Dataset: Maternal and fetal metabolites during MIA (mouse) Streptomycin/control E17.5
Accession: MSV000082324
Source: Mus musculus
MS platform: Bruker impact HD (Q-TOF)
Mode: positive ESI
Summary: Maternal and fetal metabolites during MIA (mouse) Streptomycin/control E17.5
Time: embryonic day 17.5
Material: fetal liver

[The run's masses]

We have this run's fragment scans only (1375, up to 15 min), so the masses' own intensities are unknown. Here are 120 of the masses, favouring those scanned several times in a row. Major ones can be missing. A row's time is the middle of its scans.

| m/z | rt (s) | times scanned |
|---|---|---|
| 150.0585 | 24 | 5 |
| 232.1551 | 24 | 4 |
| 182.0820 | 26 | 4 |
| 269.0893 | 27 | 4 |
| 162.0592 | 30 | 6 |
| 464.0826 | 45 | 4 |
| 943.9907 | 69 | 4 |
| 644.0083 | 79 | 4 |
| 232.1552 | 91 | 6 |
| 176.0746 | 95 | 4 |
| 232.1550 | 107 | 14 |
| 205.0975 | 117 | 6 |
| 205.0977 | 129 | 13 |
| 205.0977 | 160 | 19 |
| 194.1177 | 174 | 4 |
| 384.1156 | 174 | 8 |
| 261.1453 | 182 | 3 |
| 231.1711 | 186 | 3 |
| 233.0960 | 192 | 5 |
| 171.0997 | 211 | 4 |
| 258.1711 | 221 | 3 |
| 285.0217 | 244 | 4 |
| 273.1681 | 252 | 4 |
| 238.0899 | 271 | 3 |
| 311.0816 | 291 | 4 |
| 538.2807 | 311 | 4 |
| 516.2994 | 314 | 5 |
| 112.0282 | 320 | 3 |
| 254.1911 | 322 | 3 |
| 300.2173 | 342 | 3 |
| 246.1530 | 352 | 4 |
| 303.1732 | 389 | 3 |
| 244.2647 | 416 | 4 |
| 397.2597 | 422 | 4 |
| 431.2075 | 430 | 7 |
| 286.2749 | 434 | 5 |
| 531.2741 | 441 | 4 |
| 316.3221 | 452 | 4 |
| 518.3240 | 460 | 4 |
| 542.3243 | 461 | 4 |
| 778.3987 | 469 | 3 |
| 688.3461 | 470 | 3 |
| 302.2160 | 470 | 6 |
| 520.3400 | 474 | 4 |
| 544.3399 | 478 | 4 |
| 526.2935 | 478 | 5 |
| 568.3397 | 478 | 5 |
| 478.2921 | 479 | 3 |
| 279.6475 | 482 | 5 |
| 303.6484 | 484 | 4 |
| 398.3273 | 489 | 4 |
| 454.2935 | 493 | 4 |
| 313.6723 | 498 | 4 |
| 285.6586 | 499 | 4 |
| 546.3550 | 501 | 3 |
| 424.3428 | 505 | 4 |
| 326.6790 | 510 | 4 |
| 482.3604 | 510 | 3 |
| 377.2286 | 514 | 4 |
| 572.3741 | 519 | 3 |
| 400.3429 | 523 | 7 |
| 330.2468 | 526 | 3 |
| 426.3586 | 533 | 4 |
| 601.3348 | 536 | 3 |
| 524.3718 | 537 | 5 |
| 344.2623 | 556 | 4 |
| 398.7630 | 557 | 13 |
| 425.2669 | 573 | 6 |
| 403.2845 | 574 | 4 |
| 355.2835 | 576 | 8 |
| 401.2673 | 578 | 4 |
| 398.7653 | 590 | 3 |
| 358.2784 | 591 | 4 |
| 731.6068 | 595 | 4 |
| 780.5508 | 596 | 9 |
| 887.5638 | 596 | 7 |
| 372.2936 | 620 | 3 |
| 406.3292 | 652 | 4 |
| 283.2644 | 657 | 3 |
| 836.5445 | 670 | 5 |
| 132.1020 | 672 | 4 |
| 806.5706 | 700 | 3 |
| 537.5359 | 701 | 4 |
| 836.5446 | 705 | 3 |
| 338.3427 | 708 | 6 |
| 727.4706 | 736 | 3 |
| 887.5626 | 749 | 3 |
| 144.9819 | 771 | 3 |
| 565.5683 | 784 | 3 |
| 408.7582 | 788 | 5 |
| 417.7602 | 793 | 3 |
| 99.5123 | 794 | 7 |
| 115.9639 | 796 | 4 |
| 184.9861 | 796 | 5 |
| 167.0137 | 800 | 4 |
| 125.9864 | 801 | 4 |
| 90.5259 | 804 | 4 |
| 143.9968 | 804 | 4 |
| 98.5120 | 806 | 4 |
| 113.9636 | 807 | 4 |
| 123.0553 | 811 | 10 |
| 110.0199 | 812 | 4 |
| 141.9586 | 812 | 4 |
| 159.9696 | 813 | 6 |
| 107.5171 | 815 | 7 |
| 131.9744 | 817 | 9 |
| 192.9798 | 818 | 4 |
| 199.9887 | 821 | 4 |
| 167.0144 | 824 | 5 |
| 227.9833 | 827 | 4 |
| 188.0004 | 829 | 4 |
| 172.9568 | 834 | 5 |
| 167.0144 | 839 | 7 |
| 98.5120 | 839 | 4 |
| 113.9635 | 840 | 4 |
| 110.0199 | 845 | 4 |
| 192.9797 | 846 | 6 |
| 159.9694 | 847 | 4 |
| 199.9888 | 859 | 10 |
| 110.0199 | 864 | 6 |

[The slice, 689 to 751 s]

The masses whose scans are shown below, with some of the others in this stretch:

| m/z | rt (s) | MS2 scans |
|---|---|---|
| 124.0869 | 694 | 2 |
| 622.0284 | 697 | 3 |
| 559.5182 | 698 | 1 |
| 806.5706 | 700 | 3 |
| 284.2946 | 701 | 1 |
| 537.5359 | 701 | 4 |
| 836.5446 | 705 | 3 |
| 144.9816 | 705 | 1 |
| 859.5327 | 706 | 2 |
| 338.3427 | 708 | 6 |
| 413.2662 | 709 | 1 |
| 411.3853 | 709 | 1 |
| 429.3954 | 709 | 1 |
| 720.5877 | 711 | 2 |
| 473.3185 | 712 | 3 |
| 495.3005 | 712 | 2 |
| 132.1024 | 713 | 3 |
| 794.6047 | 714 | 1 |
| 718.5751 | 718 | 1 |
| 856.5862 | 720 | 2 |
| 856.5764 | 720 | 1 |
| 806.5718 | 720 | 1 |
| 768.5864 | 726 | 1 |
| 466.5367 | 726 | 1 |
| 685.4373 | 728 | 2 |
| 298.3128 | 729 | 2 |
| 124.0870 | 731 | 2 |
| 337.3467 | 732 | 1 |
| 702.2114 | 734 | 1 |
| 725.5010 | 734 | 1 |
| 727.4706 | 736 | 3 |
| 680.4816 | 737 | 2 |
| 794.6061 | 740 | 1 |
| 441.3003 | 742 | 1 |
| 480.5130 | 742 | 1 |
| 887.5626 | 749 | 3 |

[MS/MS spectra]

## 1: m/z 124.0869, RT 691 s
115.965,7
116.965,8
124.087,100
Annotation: Tentative composition C6H10N3+. This scan alone may not settle the call.

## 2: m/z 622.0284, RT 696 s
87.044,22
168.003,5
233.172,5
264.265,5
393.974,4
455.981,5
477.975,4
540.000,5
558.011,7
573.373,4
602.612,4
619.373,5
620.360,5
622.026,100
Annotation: Losses from the precursor: CH2O2 + H2O to 558.011. Fragments with one fitting formula: 87.044 C4H7O2+.

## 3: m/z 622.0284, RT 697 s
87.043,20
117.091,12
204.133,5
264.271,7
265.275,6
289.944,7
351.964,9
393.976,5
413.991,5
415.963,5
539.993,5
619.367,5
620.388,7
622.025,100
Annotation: Fragments with one fitting formula: 87.043 C4H7O2+.

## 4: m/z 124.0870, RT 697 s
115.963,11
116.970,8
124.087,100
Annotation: Tentative composition C6H10N3+. This scan alone may not settle the call.

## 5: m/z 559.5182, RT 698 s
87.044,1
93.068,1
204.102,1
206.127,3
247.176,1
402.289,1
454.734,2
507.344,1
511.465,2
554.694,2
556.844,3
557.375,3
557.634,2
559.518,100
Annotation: Ion formula C34H68N2NaO2+; adduct and structure open. Another ion of the same compound would help confirm this.

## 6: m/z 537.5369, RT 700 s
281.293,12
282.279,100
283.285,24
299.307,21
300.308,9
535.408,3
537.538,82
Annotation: [M+H]+ of C34H68N2O2; a weak lead is N-[2-(hexadecanoylamino)ethyl]hexadecanamide, CCCCCCCCCCCCCCCC(=O)NCCNC(=O)CCCCCCCCCCCCCCC or something close to it. (p = 0.50). Class: Fatty Acyls.
Peak formulas, by exact mass:
- m/z 281.293 C18H37N2+
- m/z 282.279 C18H36NO+
- m/z 299.307 C18H39N2O+
- m/z 537.538 C34H69N2O2+ (precursor)
Ranked candidates for C34H68N2O2 [M+H]+:
- N-[2-(hexadecanoylamino)ethyl]hexadecanamide, CCCCCCCCCCCCCCCC(=O)NCCNC(=O)CCCCCCCCCCCCCCC (39%)
- something else (61%)

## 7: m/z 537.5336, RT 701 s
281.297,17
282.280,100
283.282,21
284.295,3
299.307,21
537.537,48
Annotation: [M+H]+ of C34H68N2O2; a weak lead is N-[2-(hexadecanoylamino)ethyl]hexadecanamide, CCCCCCCCCCCCCCCC(=O)NCCNC(=O)CCCCCCCCCCCCCCC or something close to it. (p = 0.50). Class: Fatty Acyls.
Peak formulas, by exact mass:
- m/z 281.297 C18H37N2+
- m/z 282.280 C18H36NO+
- m/z 299.307 C18H39N2O+
- m/z 537.537 C34H69N2O2+ (precursor)
Ranked candidates for C34H68N2O2 [M+H]+:
- N-[2-(hexadecanoylamino)ethyl]hexadecanamide, CCCCCCCCCCCCCCCC(=O)NCCNC(=O)CCCCCCCCCCCCCCC (39%)
- something else (61%)

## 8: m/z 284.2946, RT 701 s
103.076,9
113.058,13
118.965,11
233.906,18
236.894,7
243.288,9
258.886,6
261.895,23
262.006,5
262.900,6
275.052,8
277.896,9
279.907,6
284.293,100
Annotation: Tentative composition C18H38NO+.

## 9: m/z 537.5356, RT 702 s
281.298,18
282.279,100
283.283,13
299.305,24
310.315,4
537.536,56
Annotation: [M+H]+ of C34H68N2O2; a weak lead is N-[2-(hexadecanoylamino)ethyl]hexadecanamide, CCCCCCCCCCCCCCCC(=O)NCCNC(=O)CCCCCCCCCCCCCCC or something close to it. This scan alone may not settle the call. (p = 0.70).
Peak formulas, by exact mass:
- m/z 282.279 C18H36NO+
- m/z 299.305 C18H39N2O+
- m/z 537.536 C34H69N2O2+ (precursor)

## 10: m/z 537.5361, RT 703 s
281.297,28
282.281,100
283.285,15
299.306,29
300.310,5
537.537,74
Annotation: Ion formula C34H69N2O2+; adduct and structure open. This scan alone may not settle the call.

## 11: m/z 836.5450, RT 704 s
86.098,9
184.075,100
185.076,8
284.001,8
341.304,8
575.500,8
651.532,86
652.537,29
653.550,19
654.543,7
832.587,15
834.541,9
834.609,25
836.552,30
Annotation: Ion C46H79NO10P+, likely [M+H]+ of C46H78NO10P; structure open.

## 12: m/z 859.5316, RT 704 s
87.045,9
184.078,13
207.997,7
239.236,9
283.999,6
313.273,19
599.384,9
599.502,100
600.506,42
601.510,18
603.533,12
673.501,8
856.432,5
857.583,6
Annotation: Ion C45H80O13P+, likely [M+H]+ of C45H79O13P; structure open. (p = 0.75).
Peak formulas, by exact mass:
- m/z 87.045 C4H7O2+
- m/z 239.236 C16H31O+
- m/z 313.273 C19H37O3+
- m/z 599.502 C39H67O4+
- m/z 603.533 C39H71O4+

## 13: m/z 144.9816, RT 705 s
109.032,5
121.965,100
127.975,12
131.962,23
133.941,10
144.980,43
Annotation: Ion formula C2H7ClO3P+; adduct and structure open. Much of the strong signal is not assigned to this ion.

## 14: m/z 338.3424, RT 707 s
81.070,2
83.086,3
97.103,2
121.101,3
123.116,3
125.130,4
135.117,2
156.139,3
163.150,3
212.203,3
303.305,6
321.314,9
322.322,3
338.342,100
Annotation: Probably FA 22:1 amide, C22H43NO, as [M+H]+. (p = 0.75).
Peak formulas, by exact mass:
- m/z 81.070 C6H9+
- m/z 83.086 C6H11+
- m/z 121.101 C9H13+
- m/z 123.116 C9H15+
- m/z 135.117 C10H15+
- m/z 156.139 C9H18NO+
- m/z 303.305 C22H39+ loss of H2O + NH3
- m/z 321.314 C22H41O+ loss of NH3
- m/z 338.342 C22H44NO+ (precursor)

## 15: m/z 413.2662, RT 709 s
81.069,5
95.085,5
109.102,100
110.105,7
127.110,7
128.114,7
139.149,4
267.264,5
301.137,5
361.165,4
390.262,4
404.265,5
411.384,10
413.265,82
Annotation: Tentative composition C21H37N2O6+. The call may need more than this one scan. (p = 0.78).
Peak formulas, by exact mass:
- m/z 81.069 C6H9+
- m/z 95.085 C7H11+
- m/z 109.102 C8H13+
- m/z 127.110 C8H15O+
- m/z 139.149 C10H19+
- m/z 301.137 C13H21N2O6+
- m/z 413.265 C21H37N2O6+ (precursor)

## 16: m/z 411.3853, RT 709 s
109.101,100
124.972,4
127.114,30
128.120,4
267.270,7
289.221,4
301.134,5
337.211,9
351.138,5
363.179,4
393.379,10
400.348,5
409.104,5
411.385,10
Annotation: Tentative composition C26H51O3+. This scan alone may not settle the call. (p = 0.69).
Peak formulas, by exact mass:
- m/z 109.101 C8H13+
- m/z 267.270 C18H35O+
- m/z 411.385 C26H51O3+ (precursor)

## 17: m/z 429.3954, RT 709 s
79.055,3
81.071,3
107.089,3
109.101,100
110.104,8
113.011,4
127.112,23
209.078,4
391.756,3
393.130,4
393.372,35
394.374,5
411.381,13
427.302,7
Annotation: Tentative composition C26H53O4+. This scan alone may not settle the call. (p = 0.82).
Peak formulas, by exact mass:
- m/z 109.101 C8H13+
- m/z 127.112 C8H15O+
- m/z 393.372 C26H49O2+ loss of 2 H2O
- m/z 411.381 C26H51O3+ loss of H2O

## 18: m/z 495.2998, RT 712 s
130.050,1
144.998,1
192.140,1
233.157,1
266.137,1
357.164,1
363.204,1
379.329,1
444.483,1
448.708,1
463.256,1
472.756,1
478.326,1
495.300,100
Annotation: Ion formula C29H45NaO3P+; adduct and structure open. Another ion of the same compound would help confirm this.

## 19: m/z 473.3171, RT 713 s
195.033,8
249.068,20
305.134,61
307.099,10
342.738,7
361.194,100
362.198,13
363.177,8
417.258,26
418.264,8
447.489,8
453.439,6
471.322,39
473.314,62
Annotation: Ion C29H46O3P+, likely [M+H]+ of C29H45O3P; structure open. (p = 0.88). Class: Benzene and substituted derivatives. This scan alone may not settle the call.
Peak formulas, by exact mass:
- m/z 361.194 C21H30O3P+
- m/z 417.258 C25H38O3P+ loss of C4H8
- m/z 473.314 C29H46O3P+ (precursor)
Ranked candidates for C29H45O3P [M+H]+:
- CC(C)(C)c1ccc(OP(C)(=O)Oc2ccc(C(C)(C)C)cc2C(C)(C)C)c(C(C)(C)C)c1 (22%)
- bis(2,4-ditert-butylphenyl) methyl phosphite, COP(Oc1ccc(C(C)(C)C)cc1C(C)(C)C)Oc1ccc(C(C)(C)C)cc1C(C)(C)C (12%)
- Cc1cc(C(C)(C)C)c(OP(O)Oc2ccc(C(C)(C)C)cc2C(C)(C)C)c(C(C)(C)C)c1 (10%)
- something else (56%)

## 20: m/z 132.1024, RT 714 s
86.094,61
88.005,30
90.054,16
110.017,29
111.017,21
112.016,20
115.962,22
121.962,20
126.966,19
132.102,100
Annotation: Ion C6H14NO2+, likely [M+H]+ of C6H13NO2; structure open.

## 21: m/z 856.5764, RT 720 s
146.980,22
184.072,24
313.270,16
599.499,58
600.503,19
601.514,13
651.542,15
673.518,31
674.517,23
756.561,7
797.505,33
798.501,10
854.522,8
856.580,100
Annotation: Tentatively the lipid PC 40:7 (C48H82NO8P, [M+Na]+). What was isolated is the M+2 isotope of that ion. (p = 0.64)

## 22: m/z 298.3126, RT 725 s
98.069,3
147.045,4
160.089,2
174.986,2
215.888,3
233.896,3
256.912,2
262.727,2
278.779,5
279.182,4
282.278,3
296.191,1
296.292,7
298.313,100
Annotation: Tentative composition C19H40NO+. This scan alone may not settle the call.

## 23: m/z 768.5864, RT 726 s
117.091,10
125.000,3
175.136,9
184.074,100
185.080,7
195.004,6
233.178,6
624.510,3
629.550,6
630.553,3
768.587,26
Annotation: Tentative composition C44H83NO7P+. (p = 0.75).
Peak formulas, by exact mass:
- m/z 117.091 C6H13O2+
- m/z 184.074 C5H15NO4P+
- m/z 195.004 C5H8O6P+
- m/z 629.550 C41H73O4+
- m/z 768.587 C44H83NO7P+ (precursor)

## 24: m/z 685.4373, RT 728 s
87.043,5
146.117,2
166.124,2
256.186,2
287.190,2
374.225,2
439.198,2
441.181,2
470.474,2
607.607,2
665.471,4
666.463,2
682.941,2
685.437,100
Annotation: Tentative composition C42H63NaO4P+. Another ion of the same compound would help confirm this.

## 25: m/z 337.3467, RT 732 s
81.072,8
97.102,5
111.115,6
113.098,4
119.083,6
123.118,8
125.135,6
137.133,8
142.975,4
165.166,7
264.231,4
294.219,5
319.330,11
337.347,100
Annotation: Tentative composition C23H45O+.

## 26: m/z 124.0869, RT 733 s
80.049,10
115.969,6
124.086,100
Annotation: Ion C6H10N3+, likely [M+H]+ of C6H9N3; structure open. (p = 0.87).
Peak formulas, by exact mass:
- m/z 80.049 C5H6N+ loss of CH4N2
- m/z 124.086 C6H10N3+ (precursor)
Ranked candidates for C6H9N3 [M+H]+:
- benzene-1,3,5-triamine, Nc1cc(N)cc(N)c1 (14%)
- benzene-1,2,4-triamine, Nc1ccc(N)c(N)c1 (6%)
- benzene-1,2,3-triamine, Nc1cccc(N)c1N (4%)
- something else (76%)

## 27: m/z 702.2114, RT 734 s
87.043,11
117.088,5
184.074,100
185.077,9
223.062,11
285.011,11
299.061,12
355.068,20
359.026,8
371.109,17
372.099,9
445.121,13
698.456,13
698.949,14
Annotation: Reads as siloxane background ion. (p = 0.95)

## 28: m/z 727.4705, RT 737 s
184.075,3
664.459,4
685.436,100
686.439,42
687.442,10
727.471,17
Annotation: Tentative composition C38H73KO8P+. Another ion of the same compound would help confirm this. Much of the strong signal is not assigned to this ion.

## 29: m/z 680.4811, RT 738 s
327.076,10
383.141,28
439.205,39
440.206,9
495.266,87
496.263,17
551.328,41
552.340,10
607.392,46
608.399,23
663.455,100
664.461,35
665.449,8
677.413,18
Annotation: [M+NH4]+ of C42H63O4P, probably Tris(2,4-di-tert-butylphenyl)phosphate, CC(C)(C)c1ccc(OP(=O)(Oc2ccc(C(C)(C)C)cc2C(C)(C)C)Oc2ccc(C(C)(C)C)cc2C(C)(C)C)c(C(C)(C)C)c1. (p = 0.79).
Peak formulas, by exact mass:
- m/z 327.076 C18H16O4P+
- m/z 383.141 C22H24O4P+
- m/z 439.205 C26H32O4P+
- m/z 495.266 C30H40O4P+
- m/z 496.263 C29H39NO4P+
- m/z 551.328 C34H48O4P+
- m/z 607.392 C38H56O4P+ loss of C4H11N
- m/z 663.455 C42H64O4P+ loss of NH3
Ranked candidates for C42H63O4P [M+NH4]+:
- Tris(2,4-di-tert-butylphenyl)phosphate, CC(C)(C)c1ccc(OP(=O)(Oc2ccc(C(C)(C)C)cc2C(C)(C)C)Oc2ccc(C(C)(C)C)cc2C(C)(C)C)c(C(C)(C)C)c1 (79%)
- something else (21%)

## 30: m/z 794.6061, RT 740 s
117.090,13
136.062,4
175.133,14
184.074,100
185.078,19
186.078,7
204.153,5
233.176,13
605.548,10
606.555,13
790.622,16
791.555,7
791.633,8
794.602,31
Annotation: Ion C46H85NO7P+, likely [M+H]+ of C46H84NO7P; structure open. (p = 0.98).
Peak formulas, by exact mass:
- m/z 117.090 C6H13O2+
- m/z 175.133 C9H19O3+
- m/z 184.074 C5H15NO4P+
- m/z 233.176 C12H25O4+
- m/z 605.548 C39H73O4+
- m/z 606.555 C35H77NO4P+
- m/z 794.602 C46H85NO7P+ (precursor)

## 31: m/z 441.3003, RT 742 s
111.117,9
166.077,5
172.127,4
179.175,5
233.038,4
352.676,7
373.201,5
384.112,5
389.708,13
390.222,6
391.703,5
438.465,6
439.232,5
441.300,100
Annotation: Tentative composition C26H42NaO4+. Another ion of the same compound would help confirm this.

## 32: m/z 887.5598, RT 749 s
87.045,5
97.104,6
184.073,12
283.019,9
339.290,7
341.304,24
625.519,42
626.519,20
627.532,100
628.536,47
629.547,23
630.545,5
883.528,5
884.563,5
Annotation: Tentatively the lipid PI 38:4 (C47H83O13P, [M+H]+). (p = 0.51).
Peak formulas, by exact mass:
- m/z 87.045 C4H7O2+
- m/z 283.019 C8H12O9P+
- m/z 339.290 C21H39O3+
- m/z 341.304 C21H41O3+
- m/z 627.532 C41H71O4+

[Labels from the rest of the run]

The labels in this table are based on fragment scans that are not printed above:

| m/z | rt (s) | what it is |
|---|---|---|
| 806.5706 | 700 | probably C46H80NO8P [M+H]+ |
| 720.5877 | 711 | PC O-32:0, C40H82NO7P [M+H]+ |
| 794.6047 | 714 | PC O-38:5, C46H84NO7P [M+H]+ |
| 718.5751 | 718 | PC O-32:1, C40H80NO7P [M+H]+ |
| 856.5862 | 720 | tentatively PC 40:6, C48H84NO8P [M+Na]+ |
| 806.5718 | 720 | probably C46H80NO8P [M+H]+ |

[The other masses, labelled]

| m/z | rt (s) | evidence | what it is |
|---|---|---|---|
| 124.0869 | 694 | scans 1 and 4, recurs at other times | tentatively C6H10N3+ (perhaps background, or a peak's tail) |
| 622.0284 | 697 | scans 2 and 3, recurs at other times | not assigned (perhaps background, or a peak's tail) |
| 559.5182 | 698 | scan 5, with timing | probably [M+Na]+ of the molecule that gives 537.5359 (tentatively N-[2-(hexadecanoylamino)ethyl]hexadecanamide or an isomer), usually a lab contaminant |
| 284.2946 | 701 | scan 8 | tentatively C18H38NO+ |
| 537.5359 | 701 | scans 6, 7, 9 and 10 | tentatively N-[2-(hexadecanoylamino)ethyl]hexadecanamide or an isomer, C34H68N2O2 [M+H]+, usually a lab contaminant |
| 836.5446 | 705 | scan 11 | probably C46H78NO10P [M+H]+ |
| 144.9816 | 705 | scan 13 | probably C2H7ClO3P+ (the spectrum may be mixed) |
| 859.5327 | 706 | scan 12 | probably C45H79O13P [M+H]+ |
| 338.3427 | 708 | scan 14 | likely FA 22:1 amide, C22H43NO [M+H]+, usually a lab contaminant |
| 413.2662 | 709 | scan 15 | tentatively C21H37N2O6+ |
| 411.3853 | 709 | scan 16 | tentatively C26H51O3+ |
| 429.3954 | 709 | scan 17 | tentatively C26H53O4+ |
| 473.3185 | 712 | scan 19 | probably C29H45O3P [M+H]+ |
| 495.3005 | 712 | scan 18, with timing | probably [M+Na]+ of the molecule that gives 473.3185 (C29H45O3P) |
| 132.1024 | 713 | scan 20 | probably C6H13NO2 [M+H]+ |
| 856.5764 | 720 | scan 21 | perhaps an isotope peak of C48H82NNaO8P+ |
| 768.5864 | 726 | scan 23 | tentatively C44H83NO7P+ |
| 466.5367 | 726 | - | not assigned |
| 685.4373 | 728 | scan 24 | tentatively C42H63NaO4P+ |
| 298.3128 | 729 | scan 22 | tentatively C19H40NO+ |
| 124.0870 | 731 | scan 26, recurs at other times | probably C6H9N3 [M+H]+ (perhaps background, or a peak's tail) |
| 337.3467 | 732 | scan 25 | tentatively C23H45O+ |
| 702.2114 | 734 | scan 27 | probably a siloxane background ion |
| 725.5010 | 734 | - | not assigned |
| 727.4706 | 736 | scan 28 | tentatively C38H73KO8P+ (the spectrum may be mixed) |
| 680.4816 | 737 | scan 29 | likely Tris(2,4-di-tert-butylphenyl)phosphate, C42H63O4P [M+NH4]+, usually a lab contaminant |
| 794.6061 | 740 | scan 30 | probably C46H84NO7P [M+H]+ |
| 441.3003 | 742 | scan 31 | tentatively C26H42NaO4+ |
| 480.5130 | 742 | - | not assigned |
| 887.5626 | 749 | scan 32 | tentatively PI 38:4, C47H83O13P [M+H]+ |

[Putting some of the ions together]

- At 701 s, 2 masses probably come from one molecule, tentatively N-[2-(hexadecanoylamino)ethyl]hexadecanamide or an isomer (C34H68N2O2), usually a lab contaminant: 537.5359 [M+H]+ and 559.5182 [M+Na]+.
- At 712 s, 2 masses probably come from one molecule, C29H45O3P: 473.3185 [M+H]+ and 495.3005 [M+Na]+.